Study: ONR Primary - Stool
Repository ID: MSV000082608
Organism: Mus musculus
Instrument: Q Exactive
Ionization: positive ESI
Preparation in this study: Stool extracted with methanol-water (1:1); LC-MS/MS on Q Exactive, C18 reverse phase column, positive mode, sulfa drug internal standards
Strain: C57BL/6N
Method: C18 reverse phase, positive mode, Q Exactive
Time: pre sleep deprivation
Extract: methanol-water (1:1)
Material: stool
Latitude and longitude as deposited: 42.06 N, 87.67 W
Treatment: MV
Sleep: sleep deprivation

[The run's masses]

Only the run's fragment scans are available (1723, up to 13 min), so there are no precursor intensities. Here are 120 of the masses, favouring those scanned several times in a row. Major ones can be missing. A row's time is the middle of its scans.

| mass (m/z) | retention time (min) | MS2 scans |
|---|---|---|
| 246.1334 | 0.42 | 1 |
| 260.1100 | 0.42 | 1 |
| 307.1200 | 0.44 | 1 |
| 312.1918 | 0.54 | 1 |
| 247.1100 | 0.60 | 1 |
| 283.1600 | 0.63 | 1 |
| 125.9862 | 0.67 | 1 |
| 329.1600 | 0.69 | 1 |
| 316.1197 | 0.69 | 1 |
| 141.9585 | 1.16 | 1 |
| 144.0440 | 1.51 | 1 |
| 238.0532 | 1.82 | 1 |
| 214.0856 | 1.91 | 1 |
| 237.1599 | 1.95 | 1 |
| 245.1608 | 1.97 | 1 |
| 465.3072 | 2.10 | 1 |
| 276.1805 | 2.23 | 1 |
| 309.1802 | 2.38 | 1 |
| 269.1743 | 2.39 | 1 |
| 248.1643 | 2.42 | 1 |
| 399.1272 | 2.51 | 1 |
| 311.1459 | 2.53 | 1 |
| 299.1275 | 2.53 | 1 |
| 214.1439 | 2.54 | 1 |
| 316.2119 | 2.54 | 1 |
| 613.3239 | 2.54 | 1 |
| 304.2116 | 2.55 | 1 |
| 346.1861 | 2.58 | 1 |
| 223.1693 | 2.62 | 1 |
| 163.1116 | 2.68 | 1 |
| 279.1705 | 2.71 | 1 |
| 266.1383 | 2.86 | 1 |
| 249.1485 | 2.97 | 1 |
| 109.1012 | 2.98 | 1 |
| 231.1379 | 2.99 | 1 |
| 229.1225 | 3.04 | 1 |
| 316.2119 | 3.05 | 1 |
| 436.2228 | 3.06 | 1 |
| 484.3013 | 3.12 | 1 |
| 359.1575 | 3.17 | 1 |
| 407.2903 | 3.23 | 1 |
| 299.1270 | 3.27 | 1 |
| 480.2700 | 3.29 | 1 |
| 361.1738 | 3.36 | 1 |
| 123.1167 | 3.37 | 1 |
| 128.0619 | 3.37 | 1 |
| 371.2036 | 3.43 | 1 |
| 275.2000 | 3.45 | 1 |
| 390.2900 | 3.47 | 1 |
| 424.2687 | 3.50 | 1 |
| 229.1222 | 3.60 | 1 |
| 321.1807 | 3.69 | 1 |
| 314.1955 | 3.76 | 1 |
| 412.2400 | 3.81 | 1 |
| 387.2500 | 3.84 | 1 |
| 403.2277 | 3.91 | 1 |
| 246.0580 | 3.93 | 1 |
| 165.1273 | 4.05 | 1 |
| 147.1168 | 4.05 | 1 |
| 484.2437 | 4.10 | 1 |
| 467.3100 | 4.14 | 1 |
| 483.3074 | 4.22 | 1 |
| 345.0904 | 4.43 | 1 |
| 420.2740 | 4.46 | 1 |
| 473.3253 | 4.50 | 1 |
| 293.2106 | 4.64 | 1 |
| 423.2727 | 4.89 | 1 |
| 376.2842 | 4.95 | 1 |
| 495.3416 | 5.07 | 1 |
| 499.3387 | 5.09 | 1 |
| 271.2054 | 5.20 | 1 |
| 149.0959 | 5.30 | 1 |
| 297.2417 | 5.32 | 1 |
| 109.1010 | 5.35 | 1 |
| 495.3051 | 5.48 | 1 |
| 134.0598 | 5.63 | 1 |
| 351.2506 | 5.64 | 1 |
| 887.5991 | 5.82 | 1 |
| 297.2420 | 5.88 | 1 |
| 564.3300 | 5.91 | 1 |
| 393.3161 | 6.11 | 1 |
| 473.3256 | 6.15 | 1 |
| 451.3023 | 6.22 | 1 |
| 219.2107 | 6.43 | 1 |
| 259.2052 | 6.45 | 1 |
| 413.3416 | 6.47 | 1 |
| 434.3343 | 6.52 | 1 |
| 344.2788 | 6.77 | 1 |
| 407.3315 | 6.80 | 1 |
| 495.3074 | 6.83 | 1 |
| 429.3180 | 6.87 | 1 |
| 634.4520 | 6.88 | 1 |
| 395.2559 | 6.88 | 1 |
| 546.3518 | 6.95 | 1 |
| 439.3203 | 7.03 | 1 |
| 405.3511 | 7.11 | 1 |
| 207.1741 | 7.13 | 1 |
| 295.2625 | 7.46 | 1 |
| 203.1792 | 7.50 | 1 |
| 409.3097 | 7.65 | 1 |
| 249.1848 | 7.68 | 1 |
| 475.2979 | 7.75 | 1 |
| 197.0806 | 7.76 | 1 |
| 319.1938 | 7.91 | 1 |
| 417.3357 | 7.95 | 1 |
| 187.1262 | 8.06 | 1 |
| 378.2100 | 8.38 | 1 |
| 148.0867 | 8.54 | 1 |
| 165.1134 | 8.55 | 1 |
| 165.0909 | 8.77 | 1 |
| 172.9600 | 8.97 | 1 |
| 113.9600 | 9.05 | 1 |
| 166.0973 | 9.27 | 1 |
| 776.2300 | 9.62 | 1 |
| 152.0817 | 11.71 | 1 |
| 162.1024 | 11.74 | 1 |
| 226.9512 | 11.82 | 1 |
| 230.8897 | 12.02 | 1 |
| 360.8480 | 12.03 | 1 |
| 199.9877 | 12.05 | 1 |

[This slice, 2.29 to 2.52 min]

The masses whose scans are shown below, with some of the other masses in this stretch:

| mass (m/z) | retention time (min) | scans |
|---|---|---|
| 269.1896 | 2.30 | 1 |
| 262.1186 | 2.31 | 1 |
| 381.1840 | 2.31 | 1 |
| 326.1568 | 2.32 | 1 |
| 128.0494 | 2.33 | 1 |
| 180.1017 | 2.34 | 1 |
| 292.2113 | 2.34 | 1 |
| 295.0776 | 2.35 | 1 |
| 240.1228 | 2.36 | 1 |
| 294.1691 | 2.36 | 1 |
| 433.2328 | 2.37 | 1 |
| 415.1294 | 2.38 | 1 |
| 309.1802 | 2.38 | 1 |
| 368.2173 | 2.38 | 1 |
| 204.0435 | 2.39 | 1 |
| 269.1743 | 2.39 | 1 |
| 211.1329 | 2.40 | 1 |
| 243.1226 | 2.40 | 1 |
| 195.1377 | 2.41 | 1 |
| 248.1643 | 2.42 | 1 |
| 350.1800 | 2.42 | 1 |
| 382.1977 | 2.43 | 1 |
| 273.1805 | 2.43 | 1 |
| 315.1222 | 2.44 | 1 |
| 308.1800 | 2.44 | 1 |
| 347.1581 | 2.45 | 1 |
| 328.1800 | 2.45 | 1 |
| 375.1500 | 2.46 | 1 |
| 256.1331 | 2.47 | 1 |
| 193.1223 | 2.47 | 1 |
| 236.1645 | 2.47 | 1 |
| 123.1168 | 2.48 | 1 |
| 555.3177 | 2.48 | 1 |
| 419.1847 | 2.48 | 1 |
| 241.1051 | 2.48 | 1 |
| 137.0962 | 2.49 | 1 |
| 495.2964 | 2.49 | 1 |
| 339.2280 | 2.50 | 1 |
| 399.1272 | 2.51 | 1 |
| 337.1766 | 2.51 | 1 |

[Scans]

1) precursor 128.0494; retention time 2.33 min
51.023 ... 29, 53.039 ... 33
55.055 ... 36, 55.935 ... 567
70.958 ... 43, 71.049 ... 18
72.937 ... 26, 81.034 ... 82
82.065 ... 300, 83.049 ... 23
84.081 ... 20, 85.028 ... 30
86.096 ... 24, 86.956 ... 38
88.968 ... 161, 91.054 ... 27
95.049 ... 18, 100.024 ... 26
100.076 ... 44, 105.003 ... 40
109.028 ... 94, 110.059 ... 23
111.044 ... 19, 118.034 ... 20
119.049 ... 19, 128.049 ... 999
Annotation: Composition C9H6N+; not identified further. Another ion of the same compound would help confirm this.

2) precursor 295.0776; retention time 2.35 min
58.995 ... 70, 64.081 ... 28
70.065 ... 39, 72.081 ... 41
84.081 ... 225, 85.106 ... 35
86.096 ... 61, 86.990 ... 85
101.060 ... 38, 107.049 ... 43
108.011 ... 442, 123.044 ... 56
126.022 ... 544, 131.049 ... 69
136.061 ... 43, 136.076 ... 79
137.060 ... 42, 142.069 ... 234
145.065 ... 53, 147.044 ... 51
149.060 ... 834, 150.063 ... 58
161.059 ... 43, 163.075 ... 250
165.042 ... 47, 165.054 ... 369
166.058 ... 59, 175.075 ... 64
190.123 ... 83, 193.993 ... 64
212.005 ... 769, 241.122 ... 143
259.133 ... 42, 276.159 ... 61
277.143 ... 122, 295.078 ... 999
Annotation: Likely formula C10H18N2O4S2 ([M+H]+, ion C10H19N2O4S2+). This scan alone may not settle the call. (p = 0.75).
Fragment ions: 58.995 C2H3S+; 70.065 C4H8N+; 72.081 C4H10N+; 84.081 C5H10N+; 86.096 C5H12N+; 86.990 C3H3OS+; 101.060 C5H9O2+; 107.049 C7H7O+; 108.011 C2H6NO2S+; 123.044 C7H7O2+; 126.022 C2H8NO3S+; 131.049 C9H7O+; 136.076 C8H10NO+; 137.060 C8H9O2+; 142.069 C7H12NS+; 145.065 C10H9O+; 147.044 C9H7O2+; 149.060 C9H9O2+; 161.059 C10H9O2+; 165.054 C9H9O3+; 212.005 C5H10NO4S2+; 295.078 C10H19N2O4S2+ precursor
Structure candidates for C10H18N2O4S2 [M+H]+, most likely first: CCC(C)C1=NC(C(=O)NCCS(=O)(=O)O)CS1 (0.34); something else (0.66)

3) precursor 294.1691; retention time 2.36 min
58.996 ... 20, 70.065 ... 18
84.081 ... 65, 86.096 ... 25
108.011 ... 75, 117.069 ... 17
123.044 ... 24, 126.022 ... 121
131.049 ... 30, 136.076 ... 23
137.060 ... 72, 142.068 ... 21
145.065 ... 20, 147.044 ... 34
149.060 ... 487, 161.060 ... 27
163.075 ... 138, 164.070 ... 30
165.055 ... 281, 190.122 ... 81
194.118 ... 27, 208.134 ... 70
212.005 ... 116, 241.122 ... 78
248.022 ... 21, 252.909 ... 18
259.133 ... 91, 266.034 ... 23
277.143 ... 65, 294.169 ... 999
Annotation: Best ion formula, uncertain: C16H24NO4+. (p = 0.72).
Fragment ions: 84.081 C5H10N+; 86.096 C5H12N+; 123.044 C7H7O2+; 131.049 C9H7O+; 136.076 C8H10NO+; 137.060 C8H9O2+; 145.065 C10H9O+; 147.044 C9H7O2+; 149.060 C9H9O2+; 161.060 C10H9O2+; 163.075 C10H11O2+; 164.070 C9H10NO2+; 165.055 C9H9O3+; 190.122 C12H16NO+; 194.118 C11H16NO2+; 208.134 C12H18NO2+; 241.122 C16H17O2+; 259.133 C16H19O3+; 277.143 C16H21O4+; 294.169 C16H24NO4+ precursor

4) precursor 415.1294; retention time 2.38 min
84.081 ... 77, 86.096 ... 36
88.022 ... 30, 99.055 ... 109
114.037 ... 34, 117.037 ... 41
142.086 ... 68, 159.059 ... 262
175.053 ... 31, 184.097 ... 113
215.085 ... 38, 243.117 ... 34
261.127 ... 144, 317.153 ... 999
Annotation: Likely CCC(=O)SCCNC(=O)CCNC(=O)C(O)C(C)(C)COP(=O)(O)O (C14H27N2O8PS, [M+H]+). (p = 0.75).
Fragment ions: 84.081 C5H10N+; 99.055 C4H7N2O+; 117.037 C5H9OS+ from *CCSC(=O)CC; 142.086 C7H12NO2+; 159.059 C6H11N2OS+; 184.097 C9H14NO3+; 261.127 C11H21N2O3S+; 317.153 C14H25N2O4S+ from *CC(C)(C)C(O)C(=O)NCCC(=O)NCCSC(=O)CC
Structure candidates for C14H27N2O8PS [M+H]+, most likely first: CCC(=O)SCCNC(=O)CCNC(=O)C(O)C(C)(C)COP(=O)(O)O (0.75); something else (0.25)

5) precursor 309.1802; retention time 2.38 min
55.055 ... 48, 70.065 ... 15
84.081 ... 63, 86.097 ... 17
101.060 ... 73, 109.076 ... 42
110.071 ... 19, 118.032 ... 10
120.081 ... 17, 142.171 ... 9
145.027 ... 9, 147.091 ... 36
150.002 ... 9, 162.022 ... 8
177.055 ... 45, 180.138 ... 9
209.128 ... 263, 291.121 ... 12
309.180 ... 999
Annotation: Best ion formula, uncertain: C16H25N2O4+. This scan alone may not settle the call. (p = 0.73).
Fragment ions: 55.055 C4H7+; 70.065 C4H8N+; 84.081 C5H10N+; 86.097 C5H12N+; 101.060 C5H9O2+; 109.076 C6H9N2+; 120.081 C8H10N+; 147.091 C9H11N2+; 177.055 C10H9O3+; 209.128 C11H17N2O2+; 309.180 C16H25N2O4+ precursor

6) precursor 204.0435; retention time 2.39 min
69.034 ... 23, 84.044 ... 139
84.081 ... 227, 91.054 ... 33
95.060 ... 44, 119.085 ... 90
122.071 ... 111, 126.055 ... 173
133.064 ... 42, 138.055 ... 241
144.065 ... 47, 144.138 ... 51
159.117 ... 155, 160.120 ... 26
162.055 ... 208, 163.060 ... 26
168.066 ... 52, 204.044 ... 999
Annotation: Best ion formula, uncertain: C6H10N3O3S+. This scan alone may not settle the call.

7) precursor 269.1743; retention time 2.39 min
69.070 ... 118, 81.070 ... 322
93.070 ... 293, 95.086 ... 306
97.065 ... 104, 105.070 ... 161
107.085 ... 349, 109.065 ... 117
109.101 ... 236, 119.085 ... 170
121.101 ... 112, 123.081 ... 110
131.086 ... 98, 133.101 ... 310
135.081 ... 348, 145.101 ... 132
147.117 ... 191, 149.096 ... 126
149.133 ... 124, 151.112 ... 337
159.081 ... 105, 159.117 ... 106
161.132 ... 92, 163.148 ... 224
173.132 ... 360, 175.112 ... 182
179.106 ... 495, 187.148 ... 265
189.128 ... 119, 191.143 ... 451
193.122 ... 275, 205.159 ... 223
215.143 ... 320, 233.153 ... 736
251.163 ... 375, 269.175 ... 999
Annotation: Mass differences fit H2O to 251.163, 2 H2O to 233.153, 3 H2O to 215.143, CH2O2 + H2O to 205.159. Low-mass fragments fit 163.148 C12H19+, 161.132 C12H17+, 151.112 C10H15O+, 149.133 C11H17+, 149.096 C10H13O+, 147.117 C11H15+, 135.081 C9H11O+, 133.101 C10H13+, 123.081 C8H11O+, 121.101 C9H13+, 119.085 C9H11+, 109.101 C8H13+, 109.065 C7H9O+, 107.085 C8H11+, 105.070 C8H9+, 97.065 C6H9O+, 95.086 C7H11+, 93.070 C7H9+, 81.070 C6H9+, 69.070 C5H9+.

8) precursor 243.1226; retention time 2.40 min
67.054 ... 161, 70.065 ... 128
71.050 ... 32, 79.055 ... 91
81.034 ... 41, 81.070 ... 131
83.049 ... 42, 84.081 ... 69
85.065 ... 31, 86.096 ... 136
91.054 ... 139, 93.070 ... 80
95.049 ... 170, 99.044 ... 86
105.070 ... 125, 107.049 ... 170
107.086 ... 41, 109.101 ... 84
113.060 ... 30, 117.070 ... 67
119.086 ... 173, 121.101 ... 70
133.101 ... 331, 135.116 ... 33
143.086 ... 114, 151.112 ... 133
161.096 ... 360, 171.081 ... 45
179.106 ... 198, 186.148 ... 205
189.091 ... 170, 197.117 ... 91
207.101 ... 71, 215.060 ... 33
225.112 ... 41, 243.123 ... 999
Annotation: Mass differences fit CH2O2 to 197.117, 3 H2O to 189.091, CH2O2 + H2O to 179.106, C6H10O5 to 81.070. Low-mass fragments fit 151.112 C10H15O+, 135.116 C10H15+, 133.101 C10H13+, 121.101 C9H13+, 119.086 C9H11+, 113.060 C6H9O2+, 109.101 C8H13+, 107.086 C8H11+, 107.049 C7H7O+, 105.070 C8H9+, 99.044 C5H7O2+, 95.049 C6H7O+, 93.070 C7H9+, 91.054 C7H7+, 86.096 C5H12N+, 85.065 C5H9O+, 84.081 C5H10N+, 83.049 C5H7O+, 81.070 C6H9+, 81.034 C5H5O+, 79.055 C6H7+, 71.050 C4H7O+, 70.065 C4H8N+, 67.054 C5H7+. Often a marker: 91.054 (benzyl or tropylium), 86.096 (leucine or isoleucine immonium), 84.081 (lysine or pipecolate immonium); isomers are possible.

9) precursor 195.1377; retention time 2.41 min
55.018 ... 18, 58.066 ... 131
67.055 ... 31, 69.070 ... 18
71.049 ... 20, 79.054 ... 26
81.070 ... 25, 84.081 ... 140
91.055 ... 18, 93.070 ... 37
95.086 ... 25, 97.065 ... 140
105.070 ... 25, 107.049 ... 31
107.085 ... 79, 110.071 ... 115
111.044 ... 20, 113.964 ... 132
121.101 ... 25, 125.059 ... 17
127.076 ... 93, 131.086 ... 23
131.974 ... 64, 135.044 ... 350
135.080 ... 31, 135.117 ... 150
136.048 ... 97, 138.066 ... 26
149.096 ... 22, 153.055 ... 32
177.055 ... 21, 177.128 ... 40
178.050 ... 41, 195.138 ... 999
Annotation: Mass differences fit H2O to 177.128, C2H4O2 to 135.117, C5H8 to 127.076. Low-mass fragments fit 149.096 C10H13O+, 138.066 C6H8N3O+, 135.117 C10H15+, 121.101 C9H13+, 111.044 C6H7O2+, 107.085 C8H11+, 107.049 C7H7O+, 105.070 C8H9+, 97.065 C6H9O+, 95.086 C7H11+, 93.070 C7H9+, 91.055 C7H7+, 81.070 C6H9+, 79.054 C6H7+, 71.049 C4H7O+, 69.070 C5H9+, 67.055 C5H7+, 58.066 C3H8N+, 55.018 C3H3O+.

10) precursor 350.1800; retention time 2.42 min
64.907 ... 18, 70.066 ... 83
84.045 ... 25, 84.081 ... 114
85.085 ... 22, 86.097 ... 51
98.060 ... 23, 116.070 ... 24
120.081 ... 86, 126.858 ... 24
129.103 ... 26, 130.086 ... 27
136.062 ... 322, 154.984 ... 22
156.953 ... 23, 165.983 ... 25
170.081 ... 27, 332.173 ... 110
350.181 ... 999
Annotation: Best ion formula, uncertain: C15H28NO8+. Another ion of the same compound would help confirm this.

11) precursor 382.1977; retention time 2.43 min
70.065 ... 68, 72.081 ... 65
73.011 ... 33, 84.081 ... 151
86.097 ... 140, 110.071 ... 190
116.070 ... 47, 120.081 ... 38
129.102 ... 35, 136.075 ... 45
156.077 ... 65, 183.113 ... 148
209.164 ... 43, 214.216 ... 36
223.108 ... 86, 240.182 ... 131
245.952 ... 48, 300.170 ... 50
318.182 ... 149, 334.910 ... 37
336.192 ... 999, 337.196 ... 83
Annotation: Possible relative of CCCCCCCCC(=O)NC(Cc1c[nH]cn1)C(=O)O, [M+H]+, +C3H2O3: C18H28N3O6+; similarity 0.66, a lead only. Candidate ion formulas, none certain: C18H28N3O6+ 0.40. Mass differences fit CH2O2 to 336.192, CH2O2 + H2O to 318.182. Low-mass fragments fit 156.077 C6H10N3O2+, 110.071 C5H8N3+, 86.097 C5H12N+, 84.081 C5H10N+, 72.081 C4H10N+, 70.065 C4H8N+. Often a marker: 110.071 (histidine immonium), 84.081 (lysine or pipecolate immonium); isomers are possible.

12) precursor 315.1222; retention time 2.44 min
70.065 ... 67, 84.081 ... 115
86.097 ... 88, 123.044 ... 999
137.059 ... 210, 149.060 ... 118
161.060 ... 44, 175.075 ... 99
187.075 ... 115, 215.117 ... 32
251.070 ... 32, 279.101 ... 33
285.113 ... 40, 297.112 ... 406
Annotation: Mass differences fit H2O to 297.112. Low-mass fragments fit 123.044 C7H7O2+, 86.097 C5H12N+, 84.081 C5H10N+, 70.065 C4H8N+.

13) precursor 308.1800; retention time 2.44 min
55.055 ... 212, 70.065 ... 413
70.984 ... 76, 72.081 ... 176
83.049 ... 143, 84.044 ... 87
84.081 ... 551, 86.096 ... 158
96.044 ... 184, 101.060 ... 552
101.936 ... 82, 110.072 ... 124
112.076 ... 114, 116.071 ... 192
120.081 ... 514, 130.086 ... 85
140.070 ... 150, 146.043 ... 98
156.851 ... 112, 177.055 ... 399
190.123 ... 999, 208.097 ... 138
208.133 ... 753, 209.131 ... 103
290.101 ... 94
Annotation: Low-mass fragments fit 120.081 C8H10N+, 116.071 C5H10NO2+, 112.076 C6H10NO+, 110.072 C5H8N3+, 101.060 C5H9O2+, 96.044 C5H6NO+, 86.096 C5H12N+, 84.081 C5H10N+, 84.044 C4H6NO+, 83.049 C5H7O+, 72.081 C4H10N+, 70.065 C4H8N+, 55.055 C4H7+. Often a marker: 120.081 (phenylalanine immonium), 86.096 (leucine or isoleucine immonium), 84.081 (lysine or pipecolate immonium); isomers are possible.

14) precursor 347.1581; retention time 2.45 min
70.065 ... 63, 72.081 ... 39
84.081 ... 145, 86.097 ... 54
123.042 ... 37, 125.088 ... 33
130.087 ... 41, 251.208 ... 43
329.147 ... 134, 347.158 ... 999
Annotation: Mass differences fit H2O to 329.147. Low-mass fragments fit 130.087 C6H12NO2+, 86.097 C5H12N+, 84.081 C5H10N+, 72.081 C4H10N+, 70.065 C4H8N+. Often a marker: 86.097 (leucine or isoleucine immonium), 84.081 (lysine or pipecolate immonium), 70.065 (proline immonium); isomers are possible.

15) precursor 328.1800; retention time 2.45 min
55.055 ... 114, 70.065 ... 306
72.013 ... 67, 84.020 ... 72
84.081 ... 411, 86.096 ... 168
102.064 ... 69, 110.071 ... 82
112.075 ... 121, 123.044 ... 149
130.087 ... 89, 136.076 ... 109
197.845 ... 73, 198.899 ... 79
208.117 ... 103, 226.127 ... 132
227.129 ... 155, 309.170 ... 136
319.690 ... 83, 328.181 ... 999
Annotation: Low-mass fragments fit 136.076 C8H10NO+, 130.087 C6H12NO2+, 123.044 C7H7O2+, 112.075 C6H10NO+, 110.071 C5H8N3+, 86.096 C5H12N+, 84.081 C5H10N+, 70.065 C4H8N+, 55.055 C4H7+. Often a marker: 136.076 (tyrosine immonium), 110.071 (histidine immonium), 86.096 (leucine or isoleucine immonium); isomers are possible.

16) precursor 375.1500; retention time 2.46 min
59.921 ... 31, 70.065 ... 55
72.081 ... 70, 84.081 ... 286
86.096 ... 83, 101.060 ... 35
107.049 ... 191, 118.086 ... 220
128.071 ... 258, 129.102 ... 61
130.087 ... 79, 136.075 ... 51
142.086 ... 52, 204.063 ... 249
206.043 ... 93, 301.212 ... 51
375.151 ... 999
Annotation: Candidate ion formulas, none certain: C14H23N4O8+ 0.17. Low-mass fragments fit 142.086 C7H12NO2+, 130.087 C6H12NO2+, 129.102 C6H13N2O+, 128.071 C6H10NO2+, 118.086 C5H12NO2+, 107.049 C7H7O+, 101.060 C5H9O2+, 86.096 C5H12N+, 84.081 C5H10N+, 72.081 C4H10N+, 70.065 C4H8N+. Often a marker: 86.096 (leucine or isoleucine immonium), 84.081 (lysine or pipecolate immonium), 70.065 (proline immonium); isomers are possible.

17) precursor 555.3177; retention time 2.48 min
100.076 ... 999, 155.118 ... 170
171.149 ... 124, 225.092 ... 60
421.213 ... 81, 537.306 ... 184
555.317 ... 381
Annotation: Best ion formula, uncertain: C30H43N4O6+. This scan alone may not settle the call. (p = 0.69).
Fragment ions: 100.076 C5H10NO+; 155.118 C8H15N2O+; 171.149 C9H19N2O+; 225.092 C15H13O2+; 421.213 C25H29N2O4+; 537.306 C30H41N4O5+; 555.317 C30H43N4O6+ precursor

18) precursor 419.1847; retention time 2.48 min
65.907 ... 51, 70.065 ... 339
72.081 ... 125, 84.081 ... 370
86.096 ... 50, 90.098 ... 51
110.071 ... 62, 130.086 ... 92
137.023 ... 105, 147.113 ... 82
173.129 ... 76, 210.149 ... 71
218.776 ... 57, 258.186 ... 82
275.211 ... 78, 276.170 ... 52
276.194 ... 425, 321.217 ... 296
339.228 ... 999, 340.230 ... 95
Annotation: Mass differences fit SO3 to 339.228. Low-mass fragments fit 173.129 C8H17N2O2+, 147.113 C6H15N2O2+, 130.086 C6H12NO2+, 110.071 C5H8N3+, 86.096 C5H12N+, 84.081 C5H10N+, 72.081 C4H10N+, 70.065 C4H8N+. Often a marker: 84.081 (lysine or pipecolate immonium), 70.065 (proline immonium); isomers are possible.

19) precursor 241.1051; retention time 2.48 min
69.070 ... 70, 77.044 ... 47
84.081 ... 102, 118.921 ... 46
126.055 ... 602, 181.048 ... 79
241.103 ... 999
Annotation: Low-mass fragments fit 84.081 C5H10N+, 69.070 C5H9+. Often a marker: 84.081 (lysine or pipecolate immonium); isomers are possible.

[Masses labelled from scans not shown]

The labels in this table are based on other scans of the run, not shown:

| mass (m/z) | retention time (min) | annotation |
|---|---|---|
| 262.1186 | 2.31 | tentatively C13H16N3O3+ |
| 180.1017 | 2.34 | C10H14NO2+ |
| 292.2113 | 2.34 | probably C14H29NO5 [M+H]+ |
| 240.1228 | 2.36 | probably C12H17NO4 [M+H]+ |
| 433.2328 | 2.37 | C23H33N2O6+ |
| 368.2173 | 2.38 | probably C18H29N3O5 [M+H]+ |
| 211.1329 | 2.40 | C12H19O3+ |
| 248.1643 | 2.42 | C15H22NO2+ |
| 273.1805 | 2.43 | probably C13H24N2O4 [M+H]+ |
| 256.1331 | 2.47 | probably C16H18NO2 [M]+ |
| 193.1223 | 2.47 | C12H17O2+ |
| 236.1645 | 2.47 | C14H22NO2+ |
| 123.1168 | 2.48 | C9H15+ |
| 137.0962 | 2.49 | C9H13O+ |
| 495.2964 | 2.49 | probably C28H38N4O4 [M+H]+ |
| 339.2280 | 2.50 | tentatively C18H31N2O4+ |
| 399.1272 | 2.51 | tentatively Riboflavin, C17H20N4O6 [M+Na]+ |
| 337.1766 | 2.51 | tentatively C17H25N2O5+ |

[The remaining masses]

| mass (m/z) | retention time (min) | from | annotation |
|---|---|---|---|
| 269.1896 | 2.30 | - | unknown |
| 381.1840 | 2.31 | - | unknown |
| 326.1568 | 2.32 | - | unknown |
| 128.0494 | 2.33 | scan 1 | probably C9H6N+ |
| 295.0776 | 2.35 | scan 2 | probably C10H18N2O4S2 [M+H]+ |
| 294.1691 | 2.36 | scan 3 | tentatively C16H24NO4+ |
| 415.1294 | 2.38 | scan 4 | likely CCC(=O)SCCNC(=O)CCNC(=O)C(O)C(C)(C)COP(=O)(O)O, C14H27N2O8PS [M+H]+ |
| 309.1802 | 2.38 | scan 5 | tentatively C16H25N2O4+ |
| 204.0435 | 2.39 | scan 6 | tentatively C6H10N3O3S+ |
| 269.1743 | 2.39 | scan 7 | unknown |
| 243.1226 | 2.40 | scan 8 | unknown |
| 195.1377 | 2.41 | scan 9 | unknown |
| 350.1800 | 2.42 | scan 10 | tentatively C15H28NO8+ |
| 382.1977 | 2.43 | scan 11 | unknown |
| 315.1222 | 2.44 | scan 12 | unknown |
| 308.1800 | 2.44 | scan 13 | unknown |
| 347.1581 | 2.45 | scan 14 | unknown |
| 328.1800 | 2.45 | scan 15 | unknown |
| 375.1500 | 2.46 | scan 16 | unknown |
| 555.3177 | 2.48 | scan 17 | tentatively C30H43N4O6+ |
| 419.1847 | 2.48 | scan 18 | unknown |
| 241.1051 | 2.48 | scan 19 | unknown |